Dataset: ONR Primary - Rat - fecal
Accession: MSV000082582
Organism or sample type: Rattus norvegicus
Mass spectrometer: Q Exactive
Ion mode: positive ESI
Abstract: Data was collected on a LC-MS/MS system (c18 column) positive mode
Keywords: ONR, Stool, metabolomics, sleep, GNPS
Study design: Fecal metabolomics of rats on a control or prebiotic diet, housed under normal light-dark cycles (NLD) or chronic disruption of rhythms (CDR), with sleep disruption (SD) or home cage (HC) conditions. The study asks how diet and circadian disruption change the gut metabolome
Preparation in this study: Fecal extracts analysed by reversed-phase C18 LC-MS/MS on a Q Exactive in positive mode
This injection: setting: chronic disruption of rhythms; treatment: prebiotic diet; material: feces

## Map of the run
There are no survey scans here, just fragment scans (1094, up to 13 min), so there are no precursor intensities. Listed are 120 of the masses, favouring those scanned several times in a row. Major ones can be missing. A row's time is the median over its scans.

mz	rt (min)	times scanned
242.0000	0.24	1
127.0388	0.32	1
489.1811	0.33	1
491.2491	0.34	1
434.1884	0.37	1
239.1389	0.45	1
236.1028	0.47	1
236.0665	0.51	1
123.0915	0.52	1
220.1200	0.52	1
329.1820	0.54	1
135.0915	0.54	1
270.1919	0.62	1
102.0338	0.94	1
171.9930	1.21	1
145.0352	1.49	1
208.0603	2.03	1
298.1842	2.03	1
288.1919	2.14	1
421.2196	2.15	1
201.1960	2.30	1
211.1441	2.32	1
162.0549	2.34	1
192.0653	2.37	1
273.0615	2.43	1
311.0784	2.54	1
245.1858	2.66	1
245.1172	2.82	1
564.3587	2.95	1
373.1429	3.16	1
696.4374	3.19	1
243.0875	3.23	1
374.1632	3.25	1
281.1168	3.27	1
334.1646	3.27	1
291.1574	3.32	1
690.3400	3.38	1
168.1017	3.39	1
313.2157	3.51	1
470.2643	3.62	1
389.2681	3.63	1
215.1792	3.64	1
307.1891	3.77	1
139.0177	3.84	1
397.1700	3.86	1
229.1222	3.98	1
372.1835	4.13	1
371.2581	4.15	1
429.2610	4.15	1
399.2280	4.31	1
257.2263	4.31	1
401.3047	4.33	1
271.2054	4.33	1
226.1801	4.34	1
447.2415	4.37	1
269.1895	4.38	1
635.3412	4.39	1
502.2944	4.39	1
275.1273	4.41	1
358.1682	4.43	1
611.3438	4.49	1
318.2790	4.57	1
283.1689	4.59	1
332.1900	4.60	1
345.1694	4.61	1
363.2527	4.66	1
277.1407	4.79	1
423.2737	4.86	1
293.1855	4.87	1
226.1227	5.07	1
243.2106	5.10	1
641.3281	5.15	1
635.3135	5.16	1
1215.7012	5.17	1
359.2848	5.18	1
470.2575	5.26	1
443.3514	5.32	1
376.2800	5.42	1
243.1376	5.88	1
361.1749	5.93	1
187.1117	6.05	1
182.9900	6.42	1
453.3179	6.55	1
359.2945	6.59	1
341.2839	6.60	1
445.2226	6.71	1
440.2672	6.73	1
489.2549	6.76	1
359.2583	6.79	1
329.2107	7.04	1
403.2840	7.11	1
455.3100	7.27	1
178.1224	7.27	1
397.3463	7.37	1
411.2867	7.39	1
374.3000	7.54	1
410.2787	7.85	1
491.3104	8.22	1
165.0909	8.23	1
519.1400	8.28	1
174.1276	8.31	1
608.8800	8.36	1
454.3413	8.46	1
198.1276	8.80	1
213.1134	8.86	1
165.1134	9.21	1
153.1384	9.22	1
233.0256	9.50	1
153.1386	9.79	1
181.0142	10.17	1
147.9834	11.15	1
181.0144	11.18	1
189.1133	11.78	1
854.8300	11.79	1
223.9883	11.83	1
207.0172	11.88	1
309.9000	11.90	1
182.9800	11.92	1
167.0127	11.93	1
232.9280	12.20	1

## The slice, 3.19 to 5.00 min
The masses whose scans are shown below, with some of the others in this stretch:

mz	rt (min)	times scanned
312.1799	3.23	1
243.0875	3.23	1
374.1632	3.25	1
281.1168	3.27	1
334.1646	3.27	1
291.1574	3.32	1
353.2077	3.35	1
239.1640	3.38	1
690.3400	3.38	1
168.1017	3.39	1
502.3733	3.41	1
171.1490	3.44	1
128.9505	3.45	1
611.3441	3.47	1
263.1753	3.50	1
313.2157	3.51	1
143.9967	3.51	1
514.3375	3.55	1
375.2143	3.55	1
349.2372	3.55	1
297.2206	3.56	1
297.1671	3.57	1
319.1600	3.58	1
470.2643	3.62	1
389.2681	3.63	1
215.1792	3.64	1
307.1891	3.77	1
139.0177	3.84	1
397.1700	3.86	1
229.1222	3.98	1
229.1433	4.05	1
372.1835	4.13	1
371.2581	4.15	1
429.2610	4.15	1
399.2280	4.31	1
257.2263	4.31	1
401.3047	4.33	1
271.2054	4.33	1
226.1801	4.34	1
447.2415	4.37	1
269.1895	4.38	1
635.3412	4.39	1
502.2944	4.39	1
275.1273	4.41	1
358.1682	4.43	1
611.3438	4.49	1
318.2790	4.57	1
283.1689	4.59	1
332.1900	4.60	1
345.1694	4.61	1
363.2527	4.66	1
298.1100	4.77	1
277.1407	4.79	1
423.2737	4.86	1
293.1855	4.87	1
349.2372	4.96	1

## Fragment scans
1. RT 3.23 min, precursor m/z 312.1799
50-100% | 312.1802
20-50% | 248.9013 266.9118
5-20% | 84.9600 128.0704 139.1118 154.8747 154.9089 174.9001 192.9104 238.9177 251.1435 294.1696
Ion formula C16H26NO5+; adduct and structure open. This scan alone may not settle the call.

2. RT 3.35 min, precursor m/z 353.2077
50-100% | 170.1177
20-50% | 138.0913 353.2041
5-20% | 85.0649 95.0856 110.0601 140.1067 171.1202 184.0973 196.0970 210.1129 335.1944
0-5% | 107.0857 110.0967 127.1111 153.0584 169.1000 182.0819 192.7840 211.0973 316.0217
Candidate ion formulas, none certain: C18H29N2O5+ 0.69. Fragments with one fitting formula: 170.1177 C9H16NO2+, 140.1067 C8H14NO+, 138.0913 C8H12NO+, 110.0601 C6H8NO+, 95.0856 C7H11+.

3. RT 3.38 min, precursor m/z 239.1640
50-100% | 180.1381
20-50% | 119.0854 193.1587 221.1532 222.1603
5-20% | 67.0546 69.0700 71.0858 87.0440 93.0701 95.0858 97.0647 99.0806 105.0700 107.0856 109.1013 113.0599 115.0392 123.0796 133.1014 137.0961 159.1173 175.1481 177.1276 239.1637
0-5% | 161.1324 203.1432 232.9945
Peaks explained: 221.1532 C14H21O2+, 119.0854 C9H11+. Ion formula C14H23O3+; adduct and structure open. (p = 1.00)

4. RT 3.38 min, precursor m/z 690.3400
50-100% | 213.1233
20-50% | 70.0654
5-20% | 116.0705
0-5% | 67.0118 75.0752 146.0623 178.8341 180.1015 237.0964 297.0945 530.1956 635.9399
Likely formula C30H51N5O11S ([M+H]+, ion C30H52N5O11S+). This scan alone may not settle the call. (p = 0.80).
Ranked candidates for C30H51N5O11S [M+H]+: 15% CSCCC(NCC(=O)C(O)C(O)C(O)CO)C(=O)NC(C)C(=O)NC(CC(C)C)C(=O)N1CCCC1C(=O)N1CCCC1C(=O)O (in silico); 85% not listed

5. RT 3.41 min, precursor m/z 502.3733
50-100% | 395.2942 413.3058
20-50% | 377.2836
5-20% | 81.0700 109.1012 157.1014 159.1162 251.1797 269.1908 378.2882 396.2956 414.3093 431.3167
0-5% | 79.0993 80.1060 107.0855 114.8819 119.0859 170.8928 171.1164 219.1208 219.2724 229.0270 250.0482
Fragment formulas: 431.3167 C27H43O4+, 413.3058 C27H41O3+, 251.1797 C19H23+, 109.1012 C8H13+. Likely formula C27H48O7 ([M+NH4]+, ion C27H52NO7+). Much of the strong signal is not assigned to this ion.

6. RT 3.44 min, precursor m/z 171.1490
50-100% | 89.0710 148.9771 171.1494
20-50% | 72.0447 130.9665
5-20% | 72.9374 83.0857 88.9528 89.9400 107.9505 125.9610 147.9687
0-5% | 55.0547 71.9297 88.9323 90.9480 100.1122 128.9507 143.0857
Assigned product ions: 89.0710 C3H9N2O+, 72.0447 C3H6NO+. Best ion formula, uncertain: C9H19N2O+. Much of the strong signal is not assigned to this ion.

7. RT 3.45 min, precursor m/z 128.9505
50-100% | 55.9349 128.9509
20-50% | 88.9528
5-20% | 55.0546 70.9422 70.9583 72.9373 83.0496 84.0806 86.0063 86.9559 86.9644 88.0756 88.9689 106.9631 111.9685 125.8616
Likely inorganic or metal-containing ion. (p = 0.80)

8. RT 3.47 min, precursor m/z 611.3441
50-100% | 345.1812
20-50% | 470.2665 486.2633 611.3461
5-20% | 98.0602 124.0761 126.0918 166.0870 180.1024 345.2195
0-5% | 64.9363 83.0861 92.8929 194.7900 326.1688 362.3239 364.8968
Assigned ions: 486.2633 C31H36NO4+, 345.1812 C19H25N2O4+. Likely formula C33H46N4O7 ([M+H]+, ion C33H47N4O7+). (p = 0.86). Likely class: Tetrapyrroles and derivatives.
Ranked candidates for C33H46N4O7 [M+H]+: 9% CCC1C(C=C2NC(Cc3[nH]c(CC4NC(=O)C(C(C)O)=C4C)c(C)c3CCC(=O)O)=C(CCC(=O)O)C2C)NC(=O)C1C; 7% CCC1C(CC2=NC(Cc3[nH]c(CC4NC(=O)C(CCO)=C4C)c(C)c3CCC(=O)O)C(CCC(=O)O)=C2C)NC(=O)C1C (in silico); 4% CCC1=C(C)C(Cc2[nH]c(Cc3[nH]c(CC4NC(=O)C(C)C4CCO)c(C)c3CCC(=O)O)c(CCC(=O)O)c2C)NC1=O (in silico); 80% not listed

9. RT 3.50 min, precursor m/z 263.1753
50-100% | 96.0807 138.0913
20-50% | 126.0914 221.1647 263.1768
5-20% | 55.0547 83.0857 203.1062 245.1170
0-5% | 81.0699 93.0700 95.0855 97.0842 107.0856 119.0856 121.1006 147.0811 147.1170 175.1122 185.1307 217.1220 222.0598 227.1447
Fragment formulas: 221.1647 C13H21N2O+, 203.1062 C13H15O2+, 138.0913 C8H12NO+, 126.0914 C7H12NO+, 96.0807 C6H10N+, 83.0857 C6H11+. Best ion formula, uncertain: C15H23N2O2+. (p = 0.58)

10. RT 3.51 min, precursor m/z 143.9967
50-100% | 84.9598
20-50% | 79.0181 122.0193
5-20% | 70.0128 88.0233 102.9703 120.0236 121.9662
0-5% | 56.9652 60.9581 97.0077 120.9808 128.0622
Likely inorganic or metal-containing ion. This scan alone may not settle the call. (p = 0.78)

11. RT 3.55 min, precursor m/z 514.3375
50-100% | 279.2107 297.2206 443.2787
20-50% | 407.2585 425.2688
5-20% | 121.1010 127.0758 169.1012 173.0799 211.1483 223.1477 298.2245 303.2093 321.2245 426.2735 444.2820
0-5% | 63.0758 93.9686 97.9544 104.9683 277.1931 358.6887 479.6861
Fragments: 443.2787 C27H39O5+, 279.2107 C21H27+. Likely formula C27H44O8 ([M+NH4]+, ion C27H48NO8+). (p = 0.76)

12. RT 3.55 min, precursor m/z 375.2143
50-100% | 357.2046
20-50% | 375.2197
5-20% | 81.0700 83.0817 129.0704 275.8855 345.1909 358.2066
Fragments: 357.2046 C20H30NaO4+, 129.0704 C10H9+, 81.0700 C6H9+. Tentatively Prostaglandin E2, CCCCCC(O)C=CC1C(O)CC(=O)C1CC=CCCCC(=O)O or a related isomer (C20H32O5, [M+Na]+). (p = 0.58).
Ranked candidates for C20H32O5 [M+Na]+: 34% Prostaglandin E2, CCCCCC(O)C=CC1C(O)CC(=O)C1CC=CCCCC(=O)O; 27% PGI2, CCCCCC(O)C=CC1C(O)CC2OC(=CCCCC(=O)O)CC21; 8% Prostaglandin H2, CCCCCC(O)C=CC1C2CC(OO2)C1CC=CCCCC(=O)O; 31% not listed

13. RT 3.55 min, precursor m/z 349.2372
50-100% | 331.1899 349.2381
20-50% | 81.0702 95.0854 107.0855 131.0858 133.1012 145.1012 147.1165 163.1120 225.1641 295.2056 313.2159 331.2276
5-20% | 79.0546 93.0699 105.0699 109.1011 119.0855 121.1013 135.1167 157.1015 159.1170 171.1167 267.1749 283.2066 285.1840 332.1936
Assigned ions: 313.2159 C21H29O2+, 145.1012 C11H13+. Ion formula C21H33O4+; adduct and structure open. (p = 1.00) Likely class: Steroids and steroid derivatives.

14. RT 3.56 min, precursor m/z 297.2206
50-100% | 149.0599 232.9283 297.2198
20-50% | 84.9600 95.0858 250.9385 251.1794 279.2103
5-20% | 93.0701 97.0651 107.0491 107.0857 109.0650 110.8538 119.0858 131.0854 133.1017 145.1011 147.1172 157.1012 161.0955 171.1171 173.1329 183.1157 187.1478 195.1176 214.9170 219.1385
Ion formula C21H29O+; adduct and structure open. This scan alone may not settle the call.

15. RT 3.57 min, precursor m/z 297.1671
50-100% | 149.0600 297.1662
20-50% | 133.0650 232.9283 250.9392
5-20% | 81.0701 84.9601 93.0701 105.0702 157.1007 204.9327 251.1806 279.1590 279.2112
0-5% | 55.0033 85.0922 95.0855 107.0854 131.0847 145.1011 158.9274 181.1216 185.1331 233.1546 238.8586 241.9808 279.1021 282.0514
Assigned ions: 149.0600 C9H9O2+, 133.0650 C9H9O+, 105.0702 C8H9+, 81.0701 C6H9+. Best ion formula, uncertain: C14H26NaO5+.

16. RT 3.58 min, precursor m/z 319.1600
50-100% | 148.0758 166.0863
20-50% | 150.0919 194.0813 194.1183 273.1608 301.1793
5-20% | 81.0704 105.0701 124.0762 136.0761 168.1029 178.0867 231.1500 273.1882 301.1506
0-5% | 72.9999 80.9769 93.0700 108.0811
Fragments with one fitting formula: 136.0761 C8H10NO+, 124.0762 C7H10NO+, 105.0701 C8H9+, 81.0704 C6H9+.

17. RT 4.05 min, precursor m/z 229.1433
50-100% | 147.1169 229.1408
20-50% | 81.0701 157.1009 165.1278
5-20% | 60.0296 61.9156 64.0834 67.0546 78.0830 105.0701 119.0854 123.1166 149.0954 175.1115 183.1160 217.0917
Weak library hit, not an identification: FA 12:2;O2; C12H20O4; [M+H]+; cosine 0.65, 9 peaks. Candidate ion formulas, none certain: C12H21O4+ 0.89. If right, neutral C12H20O4, [M+H]+. Assuming C12H21O4+: assigned ions: 175.1115 C12H15O+, 165.1278 C11H17O+, 157.1009 C12H13+, 147.1169 C11H15+, 123.1166 C9H15+, 81.0701 C6H9+. Precursor loses 3 H2O to 175.1115, CH2O2 + H2O to 165.1278.

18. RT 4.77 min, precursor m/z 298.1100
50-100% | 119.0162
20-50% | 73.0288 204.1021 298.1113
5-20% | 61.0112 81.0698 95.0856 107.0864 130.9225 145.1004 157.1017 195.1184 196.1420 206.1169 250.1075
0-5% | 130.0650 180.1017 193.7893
Candidate ion formulas, none certain: C14H20NO4S+ 0.54. If right, neutral C14H19NO4S, [M+H]+. Assuming C14H20NO4S+: fragment formulas: 204.1021 C12H14NO2+, 119.0162 C4H7O2S+, 73.0288 C3H5O2+.

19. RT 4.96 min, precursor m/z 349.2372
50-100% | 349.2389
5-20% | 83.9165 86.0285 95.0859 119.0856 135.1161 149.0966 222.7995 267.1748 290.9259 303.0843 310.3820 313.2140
Fragments: 149.0966 C10H13O+, 135.1161 C10H15+, 95.0859 C7H11+. Likely formula C21H32O4 ([M+H]+, ion C21H33O4+). (p = 0.78).
Ranked candidates: 10% Cortolone, CC12CCC(O)CC1CCC1C2C(=O)CC2(C)C1CCC2(O)C(O)CO as [M+H-H2O]+; 6% Rhabdastin b, COC(=O)C(C)=C1C(=O)CC2C1(C)CCC1C(C)(C)C(O)CCC21C as [M+H]+; 4% CCC1(O)CC(O)C2C3CCC4CC(=O)C=C(O)C4(C)C3CCC21C as [M+H]+; 80% not listed

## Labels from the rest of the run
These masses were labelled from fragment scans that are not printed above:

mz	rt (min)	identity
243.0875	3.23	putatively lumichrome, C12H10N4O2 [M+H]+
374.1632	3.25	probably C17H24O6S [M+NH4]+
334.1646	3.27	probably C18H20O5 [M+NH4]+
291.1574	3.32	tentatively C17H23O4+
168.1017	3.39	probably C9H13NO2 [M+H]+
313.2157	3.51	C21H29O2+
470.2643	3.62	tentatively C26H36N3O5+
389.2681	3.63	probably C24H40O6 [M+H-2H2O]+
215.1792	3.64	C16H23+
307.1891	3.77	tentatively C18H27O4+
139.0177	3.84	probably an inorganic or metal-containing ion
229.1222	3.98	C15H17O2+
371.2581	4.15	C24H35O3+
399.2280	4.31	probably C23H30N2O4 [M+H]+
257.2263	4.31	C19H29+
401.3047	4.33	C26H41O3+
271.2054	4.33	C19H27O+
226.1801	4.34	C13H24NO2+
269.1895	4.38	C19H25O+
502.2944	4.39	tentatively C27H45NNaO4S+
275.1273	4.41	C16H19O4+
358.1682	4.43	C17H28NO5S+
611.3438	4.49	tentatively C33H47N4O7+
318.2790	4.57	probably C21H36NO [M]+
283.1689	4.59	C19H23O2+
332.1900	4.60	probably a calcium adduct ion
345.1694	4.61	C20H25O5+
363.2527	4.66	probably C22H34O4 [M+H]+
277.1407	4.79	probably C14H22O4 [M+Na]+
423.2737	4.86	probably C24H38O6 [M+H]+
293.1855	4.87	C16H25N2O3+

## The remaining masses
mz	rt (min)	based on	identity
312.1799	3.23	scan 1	probably C16H26NO5+
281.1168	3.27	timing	probably [M+H-2H2O]+ of the molecule that gives 334.1646 (C18H20O5)
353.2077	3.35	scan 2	unlabelled
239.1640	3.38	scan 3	C14H23O3+
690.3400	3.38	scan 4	probably C30H51N5O11S [M+H]+
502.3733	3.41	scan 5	probably C27H48O7 [M+NH4]+ (the spectrum may be mixed)
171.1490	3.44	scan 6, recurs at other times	tentatively C9H19N2O+ (the spectrum may be mixed) (perhaps background, or a peak's tail)
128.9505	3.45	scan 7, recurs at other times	probably an inorganic or metal-containing ion (perhaps background, or a peak's tail)
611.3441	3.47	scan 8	probably C33H46N4O7 [M+H]+
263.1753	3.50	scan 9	tentatively C15H23N2O2+
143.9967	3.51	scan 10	probably an inorganic or metal-containing ion
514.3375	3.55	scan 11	probably C27H44O8 [M+NH4]+
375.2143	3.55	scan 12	tentatively Prostaglandin E2 or an isomer, C20H32O5 [M+Na]+
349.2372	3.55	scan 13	C21H33O4+
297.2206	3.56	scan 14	probably C21H29O+
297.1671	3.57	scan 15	tentatively C14H26NaO5+
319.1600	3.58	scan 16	unlabelled
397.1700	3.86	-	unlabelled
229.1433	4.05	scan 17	unlabelled
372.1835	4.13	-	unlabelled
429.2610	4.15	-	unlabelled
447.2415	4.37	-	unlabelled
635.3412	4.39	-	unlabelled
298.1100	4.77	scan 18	unlabelled
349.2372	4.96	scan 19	probably C21H32O4 [M+H]+

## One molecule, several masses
- At 3.27 min, 2 masses probably come from one molecule, C18H20O5: 334.1646 [M+NH4]+ and 281.1168 [M+H-2H2O]+.